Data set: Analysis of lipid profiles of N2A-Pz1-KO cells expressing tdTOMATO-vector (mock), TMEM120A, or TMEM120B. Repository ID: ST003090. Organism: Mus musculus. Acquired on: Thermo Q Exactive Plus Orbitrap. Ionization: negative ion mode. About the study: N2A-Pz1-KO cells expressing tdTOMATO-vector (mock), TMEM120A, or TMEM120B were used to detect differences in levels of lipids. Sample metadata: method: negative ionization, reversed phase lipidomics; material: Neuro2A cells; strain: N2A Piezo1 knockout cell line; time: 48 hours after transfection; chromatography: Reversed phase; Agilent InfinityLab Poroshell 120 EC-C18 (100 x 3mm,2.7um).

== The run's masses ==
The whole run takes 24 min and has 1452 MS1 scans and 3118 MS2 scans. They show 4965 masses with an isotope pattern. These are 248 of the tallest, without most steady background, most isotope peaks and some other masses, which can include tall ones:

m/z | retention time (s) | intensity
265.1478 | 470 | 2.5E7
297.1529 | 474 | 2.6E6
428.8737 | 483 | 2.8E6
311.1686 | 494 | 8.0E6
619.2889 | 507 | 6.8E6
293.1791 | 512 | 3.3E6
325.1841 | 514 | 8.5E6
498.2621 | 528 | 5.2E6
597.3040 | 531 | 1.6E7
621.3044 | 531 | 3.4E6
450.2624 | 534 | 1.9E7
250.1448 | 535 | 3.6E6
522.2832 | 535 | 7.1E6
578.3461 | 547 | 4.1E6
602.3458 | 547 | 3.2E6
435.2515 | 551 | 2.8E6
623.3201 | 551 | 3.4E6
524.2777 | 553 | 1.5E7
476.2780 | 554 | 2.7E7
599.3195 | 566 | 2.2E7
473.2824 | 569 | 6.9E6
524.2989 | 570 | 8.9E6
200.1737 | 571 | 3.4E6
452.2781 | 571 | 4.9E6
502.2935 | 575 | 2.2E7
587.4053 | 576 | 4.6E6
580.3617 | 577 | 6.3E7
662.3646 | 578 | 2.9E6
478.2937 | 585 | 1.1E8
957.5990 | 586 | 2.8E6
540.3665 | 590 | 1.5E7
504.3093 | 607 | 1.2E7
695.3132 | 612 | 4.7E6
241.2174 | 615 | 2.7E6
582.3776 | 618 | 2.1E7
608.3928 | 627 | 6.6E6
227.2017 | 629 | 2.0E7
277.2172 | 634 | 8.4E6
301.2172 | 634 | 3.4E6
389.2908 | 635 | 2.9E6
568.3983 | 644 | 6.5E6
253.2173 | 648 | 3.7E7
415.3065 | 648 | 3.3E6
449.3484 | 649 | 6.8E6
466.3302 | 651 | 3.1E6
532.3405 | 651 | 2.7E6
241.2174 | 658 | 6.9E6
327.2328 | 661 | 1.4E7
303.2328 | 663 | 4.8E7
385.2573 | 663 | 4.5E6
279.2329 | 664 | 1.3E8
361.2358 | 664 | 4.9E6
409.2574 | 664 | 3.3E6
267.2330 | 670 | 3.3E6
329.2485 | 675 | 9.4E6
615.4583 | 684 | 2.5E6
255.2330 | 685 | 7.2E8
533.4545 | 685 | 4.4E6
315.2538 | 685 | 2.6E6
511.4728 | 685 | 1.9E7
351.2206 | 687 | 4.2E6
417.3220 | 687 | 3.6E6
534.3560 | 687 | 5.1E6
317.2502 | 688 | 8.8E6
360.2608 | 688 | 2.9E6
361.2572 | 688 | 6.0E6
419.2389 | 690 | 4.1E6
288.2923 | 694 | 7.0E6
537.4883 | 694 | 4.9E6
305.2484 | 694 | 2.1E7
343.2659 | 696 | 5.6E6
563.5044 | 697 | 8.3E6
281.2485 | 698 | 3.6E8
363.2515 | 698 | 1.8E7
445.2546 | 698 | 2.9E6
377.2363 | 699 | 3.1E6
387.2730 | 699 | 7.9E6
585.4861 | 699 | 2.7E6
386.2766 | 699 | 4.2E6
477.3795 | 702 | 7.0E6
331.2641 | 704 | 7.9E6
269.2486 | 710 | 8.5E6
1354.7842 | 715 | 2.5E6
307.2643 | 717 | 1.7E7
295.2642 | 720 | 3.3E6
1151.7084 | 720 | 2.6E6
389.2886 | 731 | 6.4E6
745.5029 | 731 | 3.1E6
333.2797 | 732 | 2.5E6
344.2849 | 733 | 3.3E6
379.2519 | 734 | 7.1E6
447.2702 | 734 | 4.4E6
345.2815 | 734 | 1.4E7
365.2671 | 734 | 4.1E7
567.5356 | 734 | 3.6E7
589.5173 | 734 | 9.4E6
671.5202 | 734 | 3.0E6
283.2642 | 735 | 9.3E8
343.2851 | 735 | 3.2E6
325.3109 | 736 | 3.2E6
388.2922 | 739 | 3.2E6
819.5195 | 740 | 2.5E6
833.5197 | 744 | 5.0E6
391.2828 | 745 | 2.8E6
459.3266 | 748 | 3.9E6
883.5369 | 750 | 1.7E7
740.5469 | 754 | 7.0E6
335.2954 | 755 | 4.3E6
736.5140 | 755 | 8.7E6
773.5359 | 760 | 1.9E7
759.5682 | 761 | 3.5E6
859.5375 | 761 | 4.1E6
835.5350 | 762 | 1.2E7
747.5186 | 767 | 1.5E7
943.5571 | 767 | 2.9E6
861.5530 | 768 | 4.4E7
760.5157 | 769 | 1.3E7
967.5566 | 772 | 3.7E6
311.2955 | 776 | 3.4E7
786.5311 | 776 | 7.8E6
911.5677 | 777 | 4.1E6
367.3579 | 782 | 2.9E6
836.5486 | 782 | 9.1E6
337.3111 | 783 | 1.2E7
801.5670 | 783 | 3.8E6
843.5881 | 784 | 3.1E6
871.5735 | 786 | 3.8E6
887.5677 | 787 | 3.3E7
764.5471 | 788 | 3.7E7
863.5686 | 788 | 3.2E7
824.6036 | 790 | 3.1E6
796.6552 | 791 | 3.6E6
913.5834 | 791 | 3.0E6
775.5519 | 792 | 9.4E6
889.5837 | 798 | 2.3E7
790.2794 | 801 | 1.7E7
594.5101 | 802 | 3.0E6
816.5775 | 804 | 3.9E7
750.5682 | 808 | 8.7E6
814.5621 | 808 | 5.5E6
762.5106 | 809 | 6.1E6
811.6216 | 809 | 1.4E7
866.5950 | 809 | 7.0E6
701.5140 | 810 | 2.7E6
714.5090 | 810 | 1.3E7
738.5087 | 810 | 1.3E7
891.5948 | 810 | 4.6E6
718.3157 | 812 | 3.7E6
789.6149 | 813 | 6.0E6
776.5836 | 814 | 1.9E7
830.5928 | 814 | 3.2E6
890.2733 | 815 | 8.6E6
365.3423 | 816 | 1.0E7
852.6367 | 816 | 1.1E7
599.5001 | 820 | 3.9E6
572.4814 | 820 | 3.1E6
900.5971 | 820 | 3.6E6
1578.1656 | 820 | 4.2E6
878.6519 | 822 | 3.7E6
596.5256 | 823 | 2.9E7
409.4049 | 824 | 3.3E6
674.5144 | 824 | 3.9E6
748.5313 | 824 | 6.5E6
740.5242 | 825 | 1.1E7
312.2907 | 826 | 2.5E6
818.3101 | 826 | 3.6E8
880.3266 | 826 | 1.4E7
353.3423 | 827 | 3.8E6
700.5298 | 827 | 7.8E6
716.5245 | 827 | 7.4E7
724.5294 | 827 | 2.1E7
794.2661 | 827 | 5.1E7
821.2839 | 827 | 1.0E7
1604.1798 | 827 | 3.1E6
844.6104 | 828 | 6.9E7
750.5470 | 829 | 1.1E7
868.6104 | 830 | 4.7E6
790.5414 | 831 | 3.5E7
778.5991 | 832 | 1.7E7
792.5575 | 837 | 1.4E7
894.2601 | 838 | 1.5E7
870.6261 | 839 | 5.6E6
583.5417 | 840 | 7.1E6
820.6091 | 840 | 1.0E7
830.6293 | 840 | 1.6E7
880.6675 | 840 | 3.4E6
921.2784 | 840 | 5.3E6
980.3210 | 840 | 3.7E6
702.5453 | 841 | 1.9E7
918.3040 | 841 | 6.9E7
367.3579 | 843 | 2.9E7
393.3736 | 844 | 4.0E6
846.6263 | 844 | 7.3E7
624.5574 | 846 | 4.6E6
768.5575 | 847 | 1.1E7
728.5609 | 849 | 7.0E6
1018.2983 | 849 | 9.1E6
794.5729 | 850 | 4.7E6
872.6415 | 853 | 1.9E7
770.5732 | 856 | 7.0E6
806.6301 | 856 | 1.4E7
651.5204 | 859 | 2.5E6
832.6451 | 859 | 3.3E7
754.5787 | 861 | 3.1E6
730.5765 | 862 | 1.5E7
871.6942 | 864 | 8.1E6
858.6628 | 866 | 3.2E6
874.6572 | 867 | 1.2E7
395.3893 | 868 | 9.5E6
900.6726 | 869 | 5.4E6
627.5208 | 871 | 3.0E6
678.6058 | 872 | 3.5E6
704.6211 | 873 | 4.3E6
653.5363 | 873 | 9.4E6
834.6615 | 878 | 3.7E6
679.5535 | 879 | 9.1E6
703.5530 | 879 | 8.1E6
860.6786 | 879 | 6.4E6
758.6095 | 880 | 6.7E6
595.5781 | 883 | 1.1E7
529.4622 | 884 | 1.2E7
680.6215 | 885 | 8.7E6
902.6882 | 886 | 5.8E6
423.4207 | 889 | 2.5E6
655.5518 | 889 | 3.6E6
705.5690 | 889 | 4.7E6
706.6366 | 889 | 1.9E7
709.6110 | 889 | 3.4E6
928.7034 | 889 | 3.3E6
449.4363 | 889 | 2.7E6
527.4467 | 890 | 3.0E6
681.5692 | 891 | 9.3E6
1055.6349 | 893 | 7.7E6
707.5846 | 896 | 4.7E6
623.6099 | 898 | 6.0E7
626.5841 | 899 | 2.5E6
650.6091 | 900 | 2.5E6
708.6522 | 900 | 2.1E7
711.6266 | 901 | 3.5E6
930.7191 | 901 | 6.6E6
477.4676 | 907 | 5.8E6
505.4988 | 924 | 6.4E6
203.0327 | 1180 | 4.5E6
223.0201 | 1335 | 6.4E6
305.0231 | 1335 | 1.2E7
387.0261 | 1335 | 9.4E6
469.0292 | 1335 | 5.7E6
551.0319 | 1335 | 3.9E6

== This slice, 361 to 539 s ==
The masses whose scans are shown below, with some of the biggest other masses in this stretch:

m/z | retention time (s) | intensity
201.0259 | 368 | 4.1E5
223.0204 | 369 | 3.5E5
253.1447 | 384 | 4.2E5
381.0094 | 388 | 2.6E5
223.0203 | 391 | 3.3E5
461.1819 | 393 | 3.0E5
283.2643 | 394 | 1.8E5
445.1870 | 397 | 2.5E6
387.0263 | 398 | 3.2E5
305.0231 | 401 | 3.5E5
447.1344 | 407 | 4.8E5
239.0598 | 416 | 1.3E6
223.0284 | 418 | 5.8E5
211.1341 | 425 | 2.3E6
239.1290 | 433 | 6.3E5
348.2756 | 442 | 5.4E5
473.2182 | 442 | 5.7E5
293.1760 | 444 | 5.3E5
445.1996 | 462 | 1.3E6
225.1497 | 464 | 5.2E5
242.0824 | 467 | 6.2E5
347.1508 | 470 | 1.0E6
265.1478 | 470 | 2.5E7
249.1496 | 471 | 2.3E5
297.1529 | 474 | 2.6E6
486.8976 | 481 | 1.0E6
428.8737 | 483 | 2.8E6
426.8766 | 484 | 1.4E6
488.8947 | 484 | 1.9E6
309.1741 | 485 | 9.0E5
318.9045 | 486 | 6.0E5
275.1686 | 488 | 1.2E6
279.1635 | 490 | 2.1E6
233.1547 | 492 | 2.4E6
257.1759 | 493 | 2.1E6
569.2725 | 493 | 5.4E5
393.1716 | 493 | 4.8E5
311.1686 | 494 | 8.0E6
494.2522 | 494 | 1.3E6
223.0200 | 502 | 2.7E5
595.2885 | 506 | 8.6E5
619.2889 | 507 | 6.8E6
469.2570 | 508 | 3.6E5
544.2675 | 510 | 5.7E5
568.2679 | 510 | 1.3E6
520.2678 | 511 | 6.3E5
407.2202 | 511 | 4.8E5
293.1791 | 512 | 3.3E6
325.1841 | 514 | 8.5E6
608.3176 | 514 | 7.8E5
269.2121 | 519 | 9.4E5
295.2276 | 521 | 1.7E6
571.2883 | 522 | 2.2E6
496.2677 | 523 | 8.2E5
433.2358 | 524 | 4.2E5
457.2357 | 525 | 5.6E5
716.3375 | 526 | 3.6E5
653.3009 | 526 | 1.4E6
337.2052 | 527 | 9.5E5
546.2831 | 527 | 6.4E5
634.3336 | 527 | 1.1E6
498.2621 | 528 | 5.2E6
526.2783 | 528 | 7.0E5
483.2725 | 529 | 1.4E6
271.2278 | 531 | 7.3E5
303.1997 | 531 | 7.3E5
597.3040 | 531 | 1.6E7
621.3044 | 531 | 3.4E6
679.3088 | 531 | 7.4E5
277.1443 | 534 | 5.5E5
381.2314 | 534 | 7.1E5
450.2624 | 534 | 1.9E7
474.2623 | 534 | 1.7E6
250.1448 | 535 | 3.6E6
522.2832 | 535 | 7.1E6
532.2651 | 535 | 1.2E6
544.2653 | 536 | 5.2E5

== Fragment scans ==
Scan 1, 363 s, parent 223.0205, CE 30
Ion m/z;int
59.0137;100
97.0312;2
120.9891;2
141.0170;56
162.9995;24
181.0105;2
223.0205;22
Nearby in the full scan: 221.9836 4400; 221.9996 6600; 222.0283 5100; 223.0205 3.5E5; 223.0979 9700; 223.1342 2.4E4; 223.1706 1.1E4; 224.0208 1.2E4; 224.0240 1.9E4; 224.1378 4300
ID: Likely salt cluster ion: C6H9O6Na2-. Estimated probability 0.97.

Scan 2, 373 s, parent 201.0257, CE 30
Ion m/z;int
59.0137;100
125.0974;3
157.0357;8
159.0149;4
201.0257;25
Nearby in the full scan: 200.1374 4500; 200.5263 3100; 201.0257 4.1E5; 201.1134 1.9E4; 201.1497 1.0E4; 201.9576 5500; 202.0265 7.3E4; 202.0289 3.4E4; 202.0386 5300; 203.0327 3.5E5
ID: No confident match or formula.

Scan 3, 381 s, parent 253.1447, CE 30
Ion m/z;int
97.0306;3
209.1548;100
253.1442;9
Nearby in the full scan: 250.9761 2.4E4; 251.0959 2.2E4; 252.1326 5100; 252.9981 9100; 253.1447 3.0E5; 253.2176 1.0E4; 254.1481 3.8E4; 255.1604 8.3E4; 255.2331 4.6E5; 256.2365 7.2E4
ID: C14H21O4-; most likely C14H22O4 as [M-H]-. No structure assigned. Estimated probability 0.77.
Fragment ions: 253.1442 C14H21O4- (precursor) | 209.1548 C13H21O2-
Possible structures for C14H22O4 [M-H]- (probability): C=C1C(=O)OC(CCCCCCCC)C1C(=O)O, p=14% | none of these, p=86%

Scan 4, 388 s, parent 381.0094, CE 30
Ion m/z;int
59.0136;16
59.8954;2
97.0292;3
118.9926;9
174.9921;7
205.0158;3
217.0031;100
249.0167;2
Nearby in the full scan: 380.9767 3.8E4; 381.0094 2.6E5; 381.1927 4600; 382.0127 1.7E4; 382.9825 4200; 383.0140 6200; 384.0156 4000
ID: Candidate ion formulas, none certain: C9H10N4O11P- 0.44. Small ions: 59.0136 C2H3O2-.

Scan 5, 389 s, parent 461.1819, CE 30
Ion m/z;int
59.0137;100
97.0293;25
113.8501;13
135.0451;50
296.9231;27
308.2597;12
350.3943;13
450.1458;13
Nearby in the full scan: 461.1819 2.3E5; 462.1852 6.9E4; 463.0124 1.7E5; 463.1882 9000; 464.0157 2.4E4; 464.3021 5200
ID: Candidate ion formulas, none certain: C24H29O9- 0.78. The first would be C24H30O9 as [M-H]-. Assuming C24H29O9-: fragment formulas: 135.0451 C8H7O2-, 97.0293 C5H5O2-, 59.0137 C2H3O2-.

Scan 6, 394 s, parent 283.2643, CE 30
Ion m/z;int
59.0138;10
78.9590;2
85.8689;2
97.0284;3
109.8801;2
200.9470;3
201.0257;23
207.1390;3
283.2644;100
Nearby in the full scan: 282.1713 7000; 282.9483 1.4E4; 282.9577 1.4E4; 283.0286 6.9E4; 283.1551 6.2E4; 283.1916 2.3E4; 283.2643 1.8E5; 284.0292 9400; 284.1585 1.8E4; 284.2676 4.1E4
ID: Tentative composition C18H35O2-. The spectrum may be mixed.

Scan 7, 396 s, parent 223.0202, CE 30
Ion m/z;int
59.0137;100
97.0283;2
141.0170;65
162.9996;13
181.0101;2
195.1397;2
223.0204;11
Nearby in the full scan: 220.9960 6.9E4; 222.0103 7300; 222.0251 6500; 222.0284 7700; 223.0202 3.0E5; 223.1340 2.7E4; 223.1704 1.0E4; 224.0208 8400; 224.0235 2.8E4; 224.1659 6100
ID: Likely salt cluster ion: C6H9O6Na2-. Estimated probability 0.97.

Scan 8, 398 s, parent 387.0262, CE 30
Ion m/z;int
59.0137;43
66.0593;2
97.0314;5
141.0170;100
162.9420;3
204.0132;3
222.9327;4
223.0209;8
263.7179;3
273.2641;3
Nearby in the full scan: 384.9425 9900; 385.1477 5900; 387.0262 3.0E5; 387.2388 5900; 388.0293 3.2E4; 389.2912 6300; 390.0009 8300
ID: Likely salt cluster ion: C10H15O10Na4-. Estimated probability 0.86.

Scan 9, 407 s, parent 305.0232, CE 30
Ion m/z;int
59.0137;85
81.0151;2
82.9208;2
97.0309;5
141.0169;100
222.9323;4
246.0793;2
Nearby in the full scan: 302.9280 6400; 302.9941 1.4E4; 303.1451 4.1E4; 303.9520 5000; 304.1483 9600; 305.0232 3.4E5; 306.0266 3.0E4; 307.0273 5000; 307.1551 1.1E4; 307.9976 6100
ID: Likely salt cluster ion: C8H12O8Na3-. Estimated probability 0.96.

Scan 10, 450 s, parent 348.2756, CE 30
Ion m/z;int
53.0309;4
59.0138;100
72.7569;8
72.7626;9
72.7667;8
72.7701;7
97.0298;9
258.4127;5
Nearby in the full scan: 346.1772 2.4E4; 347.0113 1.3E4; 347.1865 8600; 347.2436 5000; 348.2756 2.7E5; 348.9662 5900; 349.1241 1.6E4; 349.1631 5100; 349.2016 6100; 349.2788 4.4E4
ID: Tentative composition C18H38NO5-. Estimated probability 0.66.
Fragment ions: 97.0298 C5H5O2- | 59.0138 C2H3O2-
Possible structures for C18H39NO5 [M-H]- (probability): 6-(dodecylamino)hexane-1,2,3,4,5-pentol, CCCCCCCCCCCCNCC(O)C(O)C(O)C(O)CO, p=24% | none of these, p=76%

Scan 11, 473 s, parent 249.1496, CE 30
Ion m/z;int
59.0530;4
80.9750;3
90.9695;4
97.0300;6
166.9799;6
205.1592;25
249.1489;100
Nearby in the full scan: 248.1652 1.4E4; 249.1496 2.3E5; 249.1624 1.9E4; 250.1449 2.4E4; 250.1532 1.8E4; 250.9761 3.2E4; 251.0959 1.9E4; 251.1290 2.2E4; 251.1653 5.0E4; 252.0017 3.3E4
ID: Tentative composition C15H21O3-. Estimated probability 0.83.
Fragment ions: 249.1489 C15H21O3- (precursor) | 205.1592 C14H21O- | 97.0300 C5H5O2-
Possible structures for C15H22O3 [M-H]- (probability): 3,5-Di-Tert-Butyl-4-Hydroxybenzoic Acid, CC(C)(C)c1cc(C(=O)O)cc(C(C)(C)C)c1O, p=11% | none of these, p=89%

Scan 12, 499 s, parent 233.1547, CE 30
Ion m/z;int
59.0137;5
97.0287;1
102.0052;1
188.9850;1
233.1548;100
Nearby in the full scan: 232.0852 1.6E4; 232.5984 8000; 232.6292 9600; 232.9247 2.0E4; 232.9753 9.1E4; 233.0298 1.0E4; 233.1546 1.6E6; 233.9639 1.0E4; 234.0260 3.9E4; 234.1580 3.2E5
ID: C15H21O2-; most likely C15H22O2 as [M-H]-. No structure assigned. Estimated probability 0.83.
Fragment ions: 233.1548 C15H21O2- (precursor) | 97.0287 C5H5O2- | 59.0137 C2H3O2-

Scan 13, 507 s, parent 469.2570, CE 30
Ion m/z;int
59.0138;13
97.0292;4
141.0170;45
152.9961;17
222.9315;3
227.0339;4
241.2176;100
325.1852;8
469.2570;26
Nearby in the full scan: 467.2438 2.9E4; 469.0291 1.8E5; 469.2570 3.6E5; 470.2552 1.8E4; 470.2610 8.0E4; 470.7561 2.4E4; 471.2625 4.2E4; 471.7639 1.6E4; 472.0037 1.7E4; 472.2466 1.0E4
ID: Lipid: LPG 15:0 (C21H43O9P, [M-H]-).
Fragment ions: 469.2570 C21H42O9P- (precursor) | 241.2176 C15H29O2- | 152.9961 C3H6O5P- | 97.0292 C5H5O2- | 59.0138 C2H3O2-

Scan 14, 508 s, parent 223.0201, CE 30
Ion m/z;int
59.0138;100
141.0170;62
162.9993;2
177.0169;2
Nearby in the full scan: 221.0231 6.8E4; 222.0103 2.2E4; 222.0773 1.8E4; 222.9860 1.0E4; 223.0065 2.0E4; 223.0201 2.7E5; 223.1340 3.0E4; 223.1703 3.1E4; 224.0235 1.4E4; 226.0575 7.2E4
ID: Likely salt cluster ion: C6H9O6Na2-. Estimated probability 0.97.

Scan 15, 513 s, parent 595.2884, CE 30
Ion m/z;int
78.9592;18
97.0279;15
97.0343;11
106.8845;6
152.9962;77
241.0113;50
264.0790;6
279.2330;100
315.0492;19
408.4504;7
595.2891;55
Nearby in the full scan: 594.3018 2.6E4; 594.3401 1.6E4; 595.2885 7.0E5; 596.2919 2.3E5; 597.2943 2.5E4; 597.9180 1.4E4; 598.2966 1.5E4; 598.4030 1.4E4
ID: Level 3: LPI 18:2 | C27H49O12P | [M-H]-.
Fragment ions: 595.2891 C27H48O12P- (precursor) | 279.2330 C18H31O2- | 241.0113 C6H10O8P- | 152.9962 C3H6O5P- | 78.9592 O3P-

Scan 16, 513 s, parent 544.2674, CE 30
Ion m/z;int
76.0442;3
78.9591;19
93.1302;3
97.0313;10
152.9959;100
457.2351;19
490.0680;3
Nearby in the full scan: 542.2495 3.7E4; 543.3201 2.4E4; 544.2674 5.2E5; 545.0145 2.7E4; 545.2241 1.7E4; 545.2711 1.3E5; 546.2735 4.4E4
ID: Tentatively the lipid LPS 20:4 (C26H44NO9P, [M-H]-). Estimated probability 0.54.
Fragment ions: 457.2351 C23H38O7P- | 152.9959 C3H6O5P- | 78.9591 O3P-

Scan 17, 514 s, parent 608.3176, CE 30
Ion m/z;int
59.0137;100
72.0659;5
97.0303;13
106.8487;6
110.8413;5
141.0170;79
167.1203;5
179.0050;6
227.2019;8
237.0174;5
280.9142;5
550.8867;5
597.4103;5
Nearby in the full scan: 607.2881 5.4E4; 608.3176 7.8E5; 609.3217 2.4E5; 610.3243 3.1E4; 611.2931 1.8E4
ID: Small ions: 97.0303 C5H5O2-, 59.0137 C2H3O2-.

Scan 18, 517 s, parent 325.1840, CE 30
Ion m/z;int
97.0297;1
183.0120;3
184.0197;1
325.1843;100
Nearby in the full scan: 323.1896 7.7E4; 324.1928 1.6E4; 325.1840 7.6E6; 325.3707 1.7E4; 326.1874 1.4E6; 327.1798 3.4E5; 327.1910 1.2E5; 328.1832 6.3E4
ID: [M-H]- of C18H30O3S; a weak lead is Dodecylbenzenesulfonic acid, CCCCCCCCCCCCc1ccc(S(=O)(=O)O)cc1 or something close to it. Estimated probability 0.56. Likely class: Benzene and substituted derivatives.
Fragment ions: 325.1843 C18H29O3S- (precursor) | 184.0197 C8H8O3S-• | 183.0120 C8H7O3S- | 97.0297 C5H5O2-
Possible structures for C18H30O3S [M-H]- (probability): Dodecylbenzenesulfonic acid, CCCCCCCCCCCCc1ccc(S(=O)(=O)O)cc1, p=44% | 4-dodecan-3-ylbenzenesulfonic acid, CCCCCCCCCC(CC)c1ccc(S(=O)(=O)O)cc1, p=13% | 2-dodecylbenzenesulfonic acid, CCCCCCCCCCCCc1ccccc1S(=O)(=O)O, p=5% | 4-(4,6,8-trimethylnonan-2-yl)benzenesulfonic acid, CC(C)CC(C)CC(C)CC(C)c1ccc(S(=O)(=O)O)cc1, p=4% | none of these, p=34%

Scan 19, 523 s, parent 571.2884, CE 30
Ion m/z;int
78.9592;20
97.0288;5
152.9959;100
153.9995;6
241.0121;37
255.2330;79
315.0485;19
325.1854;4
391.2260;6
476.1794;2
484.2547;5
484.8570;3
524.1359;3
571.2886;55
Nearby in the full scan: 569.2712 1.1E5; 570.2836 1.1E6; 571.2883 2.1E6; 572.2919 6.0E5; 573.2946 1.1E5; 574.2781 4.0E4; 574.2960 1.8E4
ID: lysophosphatidylinositol; LPI 16:0; C25H49O12P; [M-H]-.
Fragment ions: 571.2886 C25H48O12P- (precursor) | 391.2260 C19H36O6P- | 315.0485 C9H16O10P- | 255.2330 C16H31O2- | 241.0121 C6H10O8P- | 152.9959 C3H6O5P- | 97.0288 C5H5O2- | 78.9592 O3P-

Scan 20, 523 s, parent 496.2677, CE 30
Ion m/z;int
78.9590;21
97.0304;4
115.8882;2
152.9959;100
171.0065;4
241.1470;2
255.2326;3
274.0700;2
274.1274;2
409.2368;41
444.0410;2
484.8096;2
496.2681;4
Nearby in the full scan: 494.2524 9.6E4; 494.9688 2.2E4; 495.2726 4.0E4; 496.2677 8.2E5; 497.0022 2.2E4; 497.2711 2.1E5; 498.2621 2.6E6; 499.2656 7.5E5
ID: The ion is C22H43NO9P-. Estimated probability 1.00. Likely class: Glycerophospholipids.
Fragment ions: 496.2681 C22H43NO9P- (precursor) | 409.2368 C19H38O7P- | 152.9959 C3H6O5P- | 97.0304 C5H5O2- | 78.9590 O3P-

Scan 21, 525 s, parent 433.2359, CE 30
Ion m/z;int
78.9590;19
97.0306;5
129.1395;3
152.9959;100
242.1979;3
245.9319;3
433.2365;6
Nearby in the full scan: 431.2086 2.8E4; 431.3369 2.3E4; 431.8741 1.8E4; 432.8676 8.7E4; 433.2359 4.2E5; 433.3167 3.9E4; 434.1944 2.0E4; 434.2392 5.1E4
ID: Probably LPA 18:2, C21H39O7P, as [M-H]-. Estimated probability 0.80.
Fragment ions: 433.2365 C21H38O7P- (precursor) | 152.9959 C3H6O5P- | 97.0306 C5H5O2- | 78.9590 O3P-

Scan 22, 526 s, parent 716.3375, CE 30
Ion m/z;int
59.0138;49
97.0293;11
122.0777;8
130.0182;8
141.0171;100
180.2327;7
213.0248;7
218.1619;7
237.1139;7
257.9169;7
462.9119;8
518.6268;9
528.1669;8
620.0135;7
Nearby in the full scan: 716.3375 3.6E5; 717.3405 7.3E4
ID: Tentative composition C32H54F3NO11P-. Another ion of the same compound would help confirm this. Estimated probability 0.66.
Fragment ions: 141.0171 C4H4F3O2- | 122.0777 C5H10F2N- | 97.0293 C5H5O2- | 59.0138 C2H3O2-

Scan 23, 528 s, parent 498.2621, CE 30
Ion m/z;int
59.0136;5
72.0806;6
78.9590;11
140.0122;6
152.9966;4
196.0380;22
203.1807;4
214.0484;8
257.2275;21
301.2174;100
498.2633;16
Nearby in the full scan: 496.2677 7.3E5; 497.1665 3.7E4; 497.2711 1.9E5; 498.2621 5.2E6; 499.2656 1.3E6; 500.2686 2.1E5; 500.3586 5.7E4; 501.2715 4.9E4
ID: Lipid: LPE 20:5 (C25H42NO7P, [M-H]-). The chain is known only by its carbons and double bonds.
Fragment ions: 498.2633 C25H41NO7P- (precursor) | 301.2174 C20H29O2- | 257.2275 C19H29- | 214.0484 C5H13NO6P- | 196.0380 C5H11NO5P- | 152.9966 C3H6O5P- | 140.0122 C2H7NO4P- | 78.9590 O3P- | 59.0136 C2H3O2-

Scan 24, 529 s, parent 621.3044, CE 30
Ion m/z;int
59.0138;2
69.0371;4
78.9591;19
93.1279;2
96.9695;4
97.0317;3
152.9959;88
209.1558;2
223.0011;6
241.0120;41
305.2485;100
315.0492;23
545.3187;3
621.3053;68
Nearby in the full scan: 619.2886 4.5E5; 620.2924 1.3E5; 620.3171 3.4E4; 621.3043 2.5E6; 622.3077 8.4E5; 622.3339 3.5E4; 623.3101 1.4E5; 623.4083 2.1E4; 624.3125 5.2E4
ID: lysophosphatidylinositol; LPI 20:3; C29H51O12P; [M-H]-.
Fragment ions: 621.3053 C29H50O12P- (precursor) | 305.2485 C20H33O2- | 241.0120 C6H10O8P- | 223.0011 C6H8O7P- | 152.9959 C3H6O5P- | 96.9695 H2O4P- | 78.9591 O3P-

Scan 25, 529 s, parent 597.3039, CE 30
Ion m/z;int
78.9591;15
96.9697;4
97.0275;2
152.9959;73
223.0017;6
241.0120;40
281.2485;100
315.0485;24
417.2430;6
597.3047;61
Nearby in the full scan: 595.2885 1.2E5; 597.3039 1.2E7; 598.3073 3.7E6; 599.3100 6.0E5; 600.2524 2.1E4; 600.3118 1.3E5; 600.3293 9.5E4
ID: Lipid: LPI 18:1 (C27H51O12P, [M-H]-).
Fragment ions: 597.3047 C27H50O12P- (precursor) | 417.2430 C21H38O6P- | 315.0485 C9H16O10P- | 281.2485 C18H33O2- | 241.0120 C6H10O8P- | 223.0017 C6H8O7P- | 152.9959 C3H6O5P- | 78.9591 O3P-

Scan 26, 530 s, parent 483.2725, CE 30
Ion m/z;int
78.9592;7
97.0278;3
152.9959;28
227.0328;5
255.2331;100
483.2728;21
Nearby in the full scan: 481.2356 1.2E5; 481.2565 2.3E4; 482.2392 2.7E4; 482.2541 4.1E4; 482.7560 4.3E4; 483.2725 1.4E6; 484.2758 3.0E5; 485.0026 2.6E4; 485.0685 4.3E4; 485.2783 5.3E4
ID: lysophosphatidylglycerol; LPG 16:0; C22H45O9P; [M-H]-.
Fragment ions: 483.2728 C22H44O9P- (precursor) | 255.2331 C16H31O2- | 227.0328 C6H12O7P- | 152.9959 C3H6O5P- | 78.9592 O3P-

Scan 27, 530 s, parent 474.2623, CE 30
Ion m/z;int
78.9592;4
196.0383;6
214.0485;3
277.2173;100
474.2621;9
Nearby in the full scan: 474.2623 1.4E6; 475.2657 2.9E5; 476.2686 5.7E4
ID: LPE 18:3, C23H42NO7P, [M-H]-; lysophosphatidylethanolamine by its class-specific fragments.
Fragment ions: 474.2621 C23H41NO7P- (precursor) | 277.2173 C18H29O2- | 196.0383 C5H11NO5P-

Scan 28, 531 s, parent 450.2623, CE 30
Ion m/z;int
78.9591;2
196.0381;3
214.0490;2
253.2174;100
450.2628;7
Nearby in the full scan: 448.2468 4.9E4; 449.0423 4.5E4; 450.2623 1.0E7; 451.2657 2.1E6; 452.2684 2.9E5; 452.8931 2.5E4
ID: Level 3: LPE 16:1 | C21H42NO7P | [M-H]-.
Fragment ions: 450.2628 C21H41NO7P- (precursor) | 253.2174 C16H29O2-

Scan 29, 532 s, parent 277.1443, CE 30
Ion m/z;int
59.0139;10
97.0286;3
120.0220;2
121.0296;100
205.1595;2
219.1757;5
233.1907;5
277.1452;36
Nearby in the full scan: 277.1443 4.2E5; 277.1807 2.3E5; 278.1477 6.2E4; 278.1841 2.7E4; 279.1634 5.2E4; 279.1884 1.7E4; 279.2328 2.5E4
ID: C16H21O4-; most likely C16H22O4 as [M-H]-. No structure assigned. Estimated probability 0.96. Likely class: Benzene and substituted derivatives.
Fragment ions: 277.1452 C16H21O4- (precursor) | 121.0296 C7H5O2- | 59.0139 C2H3O2-
Possible structures for C16H22O4 [M-H]- (probability): Mono(2-ethylhexyl) terephthalate, CCCCC(CC)COC(=O)c1ccc(C(=O)O)cc1, p=7% | 3-(2-ethylhexoxycarbonyl)benzoic acid, CCCCC(CC)COC(=O)c1cccc(C(=O)O)c1, p=5% | none of these, p=88%

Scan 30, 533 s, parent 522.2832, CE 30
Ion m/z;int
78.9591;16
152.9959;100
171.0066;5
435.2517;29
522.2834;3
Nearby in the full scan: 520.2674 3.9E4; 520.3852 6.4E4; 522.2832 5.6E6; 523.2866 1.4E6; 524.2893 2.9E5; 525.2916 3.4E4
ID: [M-H]- of LPS 18:1, C24H46NO9P. Estimated probability 0.93.
Fragment ions: 522.2834 C24H45NO9P- (precursor) | 435.2517 C21H40O7P- | 171.0066 C3H8O6P- | 152.9959 C3H6O5P- | 78.9591 O3P-

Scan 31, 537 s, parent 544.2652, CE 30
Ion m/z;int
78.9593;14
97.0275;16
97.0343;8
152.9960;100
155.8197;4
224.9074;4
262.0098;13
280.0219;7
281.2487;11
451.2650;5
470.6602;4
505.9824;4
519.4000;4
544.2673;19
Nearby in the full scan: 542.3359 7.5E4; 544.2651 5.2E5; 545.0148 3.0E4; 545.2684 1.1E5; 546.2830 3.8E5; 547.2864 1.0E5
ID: Appears at about the same time as scan 30, and together they fit one molecule, C24H46NO9P, as [M-H]- there and [M+Na-2H]- here. The ion is then C24H44NNaO9P-.
Fragment ions: 544.2673 C24H44NNaO9P- (precursor) | 281.2487 C18H33O2- | 262.0098 C6H10NNaO7P- | 97.0275 C3H6NaO2- | 78.9593 O3P-

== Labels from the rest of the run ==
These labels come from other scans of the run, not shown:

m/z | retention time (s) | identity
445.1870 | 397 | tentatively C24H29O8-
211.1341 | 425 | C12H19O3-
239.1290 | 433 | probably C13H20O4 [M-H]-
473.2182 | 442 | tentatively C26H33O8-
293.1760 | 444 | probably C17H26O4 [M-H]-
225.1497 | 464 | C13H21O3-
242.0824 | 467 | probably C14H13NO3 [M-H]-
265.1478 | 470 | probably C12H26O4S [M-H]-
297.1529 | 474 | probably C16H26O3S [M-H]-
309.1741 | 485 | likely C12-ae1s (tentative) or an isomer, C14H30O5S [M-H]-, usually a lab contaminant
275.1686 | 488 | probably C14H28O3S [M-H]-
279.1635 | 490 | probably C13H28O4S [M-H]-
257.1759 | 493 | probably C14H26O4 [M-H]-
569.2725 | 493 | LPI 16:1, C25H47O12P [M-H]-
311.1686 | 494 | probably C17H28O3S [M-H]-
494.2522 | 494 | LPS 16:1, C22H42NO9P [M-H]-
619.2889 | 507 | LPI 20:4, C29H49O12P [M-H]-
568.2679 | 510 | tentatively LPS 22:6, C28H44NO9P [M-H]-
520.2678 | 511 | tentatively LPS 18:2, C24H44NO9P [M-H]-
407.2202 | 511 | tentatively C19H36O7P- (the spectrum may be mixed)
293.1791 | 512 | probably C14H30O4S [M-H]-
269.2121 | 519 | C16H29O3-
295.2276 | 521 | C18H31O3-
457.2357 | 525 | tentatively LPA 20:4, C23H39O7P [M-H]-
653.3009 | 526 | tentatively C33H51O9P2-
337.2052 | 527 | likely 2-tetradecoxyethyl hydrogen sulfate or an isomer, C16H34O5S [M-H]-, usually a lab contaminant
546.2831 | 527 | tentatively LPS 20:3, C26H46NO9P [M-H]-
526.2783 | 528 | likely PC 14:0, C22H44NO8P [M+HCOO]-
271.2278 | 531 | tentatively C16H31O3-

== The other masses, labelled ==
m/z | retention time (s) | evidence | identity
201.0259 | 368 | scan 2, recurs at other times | unknown (perhaps background, or a peak's tail)
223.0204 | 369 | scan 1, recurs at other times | probably a salt cluster ion (perhaps background, or a peak's tail)
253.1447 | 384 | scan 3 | probably C14H22O4 [M-H]-
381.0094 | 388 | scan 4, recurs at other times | unknown (perhaps background, or a peak's tail)
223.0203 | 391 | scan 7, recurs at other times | probably a salt cluster ion (perhaps background, or a peak's tail)
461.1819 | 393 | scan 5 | unknown
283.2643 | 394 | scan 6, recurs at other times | tentatively C18H35O2- (the spectrum may be mixed) (perhaps background, or a peak's tail)
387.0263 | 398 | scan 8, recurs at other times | probably a salt cluster ion (perhaps background, or a peak's tail)
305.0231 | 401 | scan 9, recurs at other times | probably a salt cluster ion (perhaps background, or a peak's tail)
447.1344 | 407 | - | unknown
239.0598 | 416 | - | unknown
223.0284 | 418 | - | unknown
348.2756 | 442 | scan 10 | tentatively C18H38NO5-
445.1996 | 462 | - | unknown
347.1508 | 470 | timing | probably [M-H+CH3COONa]- of the molecule that gives 265.1478 (C12H26O4S)
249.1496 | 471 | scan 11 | tentatively C15H21O3-
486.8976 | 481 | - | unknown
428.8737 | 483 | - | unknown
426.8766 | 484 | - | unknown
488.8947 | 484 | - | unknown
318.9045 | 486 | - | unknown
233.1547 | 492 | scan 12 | probably C15H22O2 [M-H]-
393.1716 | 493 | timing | probably [M-H+CH3COONa]- of the molecule that gives 311.1686 (C17H28O3S)
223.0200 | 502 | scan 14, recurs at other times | probably a salt cluster ion (perhaps background, or a peak's tail)
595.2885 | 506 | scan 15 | LPI 18:2, C27H49O12P [M-H]-
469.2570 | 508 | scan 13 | LPG 15:0, C21H43O9P [M-H]-
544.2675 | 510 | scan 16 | tentatively LPS 20:4, C26H44NO9P [M-H]-
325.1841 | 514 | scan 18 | tentatively Dodecylbenzenesulfonic acid or an isomer, C18H30O3S [M-H]-, usually a lab contaminant
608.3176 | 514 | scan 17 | unknown
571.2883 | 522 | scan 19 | LPI 16:0, C25H49O12P [M-H]-
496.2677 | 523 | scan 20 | C22H43NO9P-
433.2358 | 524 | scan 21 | likely LPA 18:2, C21H39O7P [M-H]-
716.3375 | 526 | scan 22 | tentatively C32H54F3NO11P-
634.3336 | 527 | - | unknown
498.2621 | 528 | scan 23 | LPE 20:5, C25H42NO7P [M-H]-
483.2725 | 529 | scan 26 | LPG 16:0, C22H45O9P [M-H]-
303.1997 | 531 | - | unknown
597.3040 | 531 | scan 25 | LPI 18:1, C27H51O12P [M-H]-
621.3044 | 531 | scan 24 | LPI 20:3, C29H51O12P [M-H]-
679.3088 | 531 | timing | probably [M-H+CH3COONa]- of the molecule that gives 597.3040 (LPI 18:1)
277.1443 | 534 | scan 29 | probably C16H22O4 [M-H]-
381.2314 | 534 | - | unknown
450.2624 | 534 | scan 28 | LPE 16:1, C21H42NO7P [M-H]-
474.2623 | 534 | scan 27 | LPE 18:3, C23H42NO7P [M-H]-
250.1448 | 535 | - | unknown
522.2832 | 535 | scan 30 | LPS 18:1, C24H46NO9P [M-H]-
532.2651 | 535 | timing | probably [M-H+CH3COONa]- of the molecule that gives 450.2624 (LPE 16:1)
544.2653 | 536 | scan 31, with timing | probably [M+Na-2H]- of the molecule that gives 522.2832 (LPS 18:1)

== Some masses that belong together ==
- At 470 s, 2 masses probably come from one molecule, C12H26O4S: 265.1478 [M-H]- and 347.1508 [M-H+CH3COONa]-.
- At 494 s, 2 masses probably come from one molecule, C17H28O3S: 311.1686 [M-H]- and 393.1716 [M-H+CH3COONa]-.
- At 531 s, 2 masses probably come from one molecule, LPI 18:1 (C27H51O12P): 597.3040 [M-H]- and 679.3088 [M-H+CH3COONa]-.
- At 534 s, 2 masses probably come from one molecule, LPE 16:1 (C21H42NO7P): 450.2624 [M-H]- and 532.2651 [M-H+CH3COONa]-.
- At 535 s, 2 masses probably come from one molecule, LPS 18:1 (C24H46NO9P): 522.2832 [M-H]- and 544.2653 [M+Na-2H]-.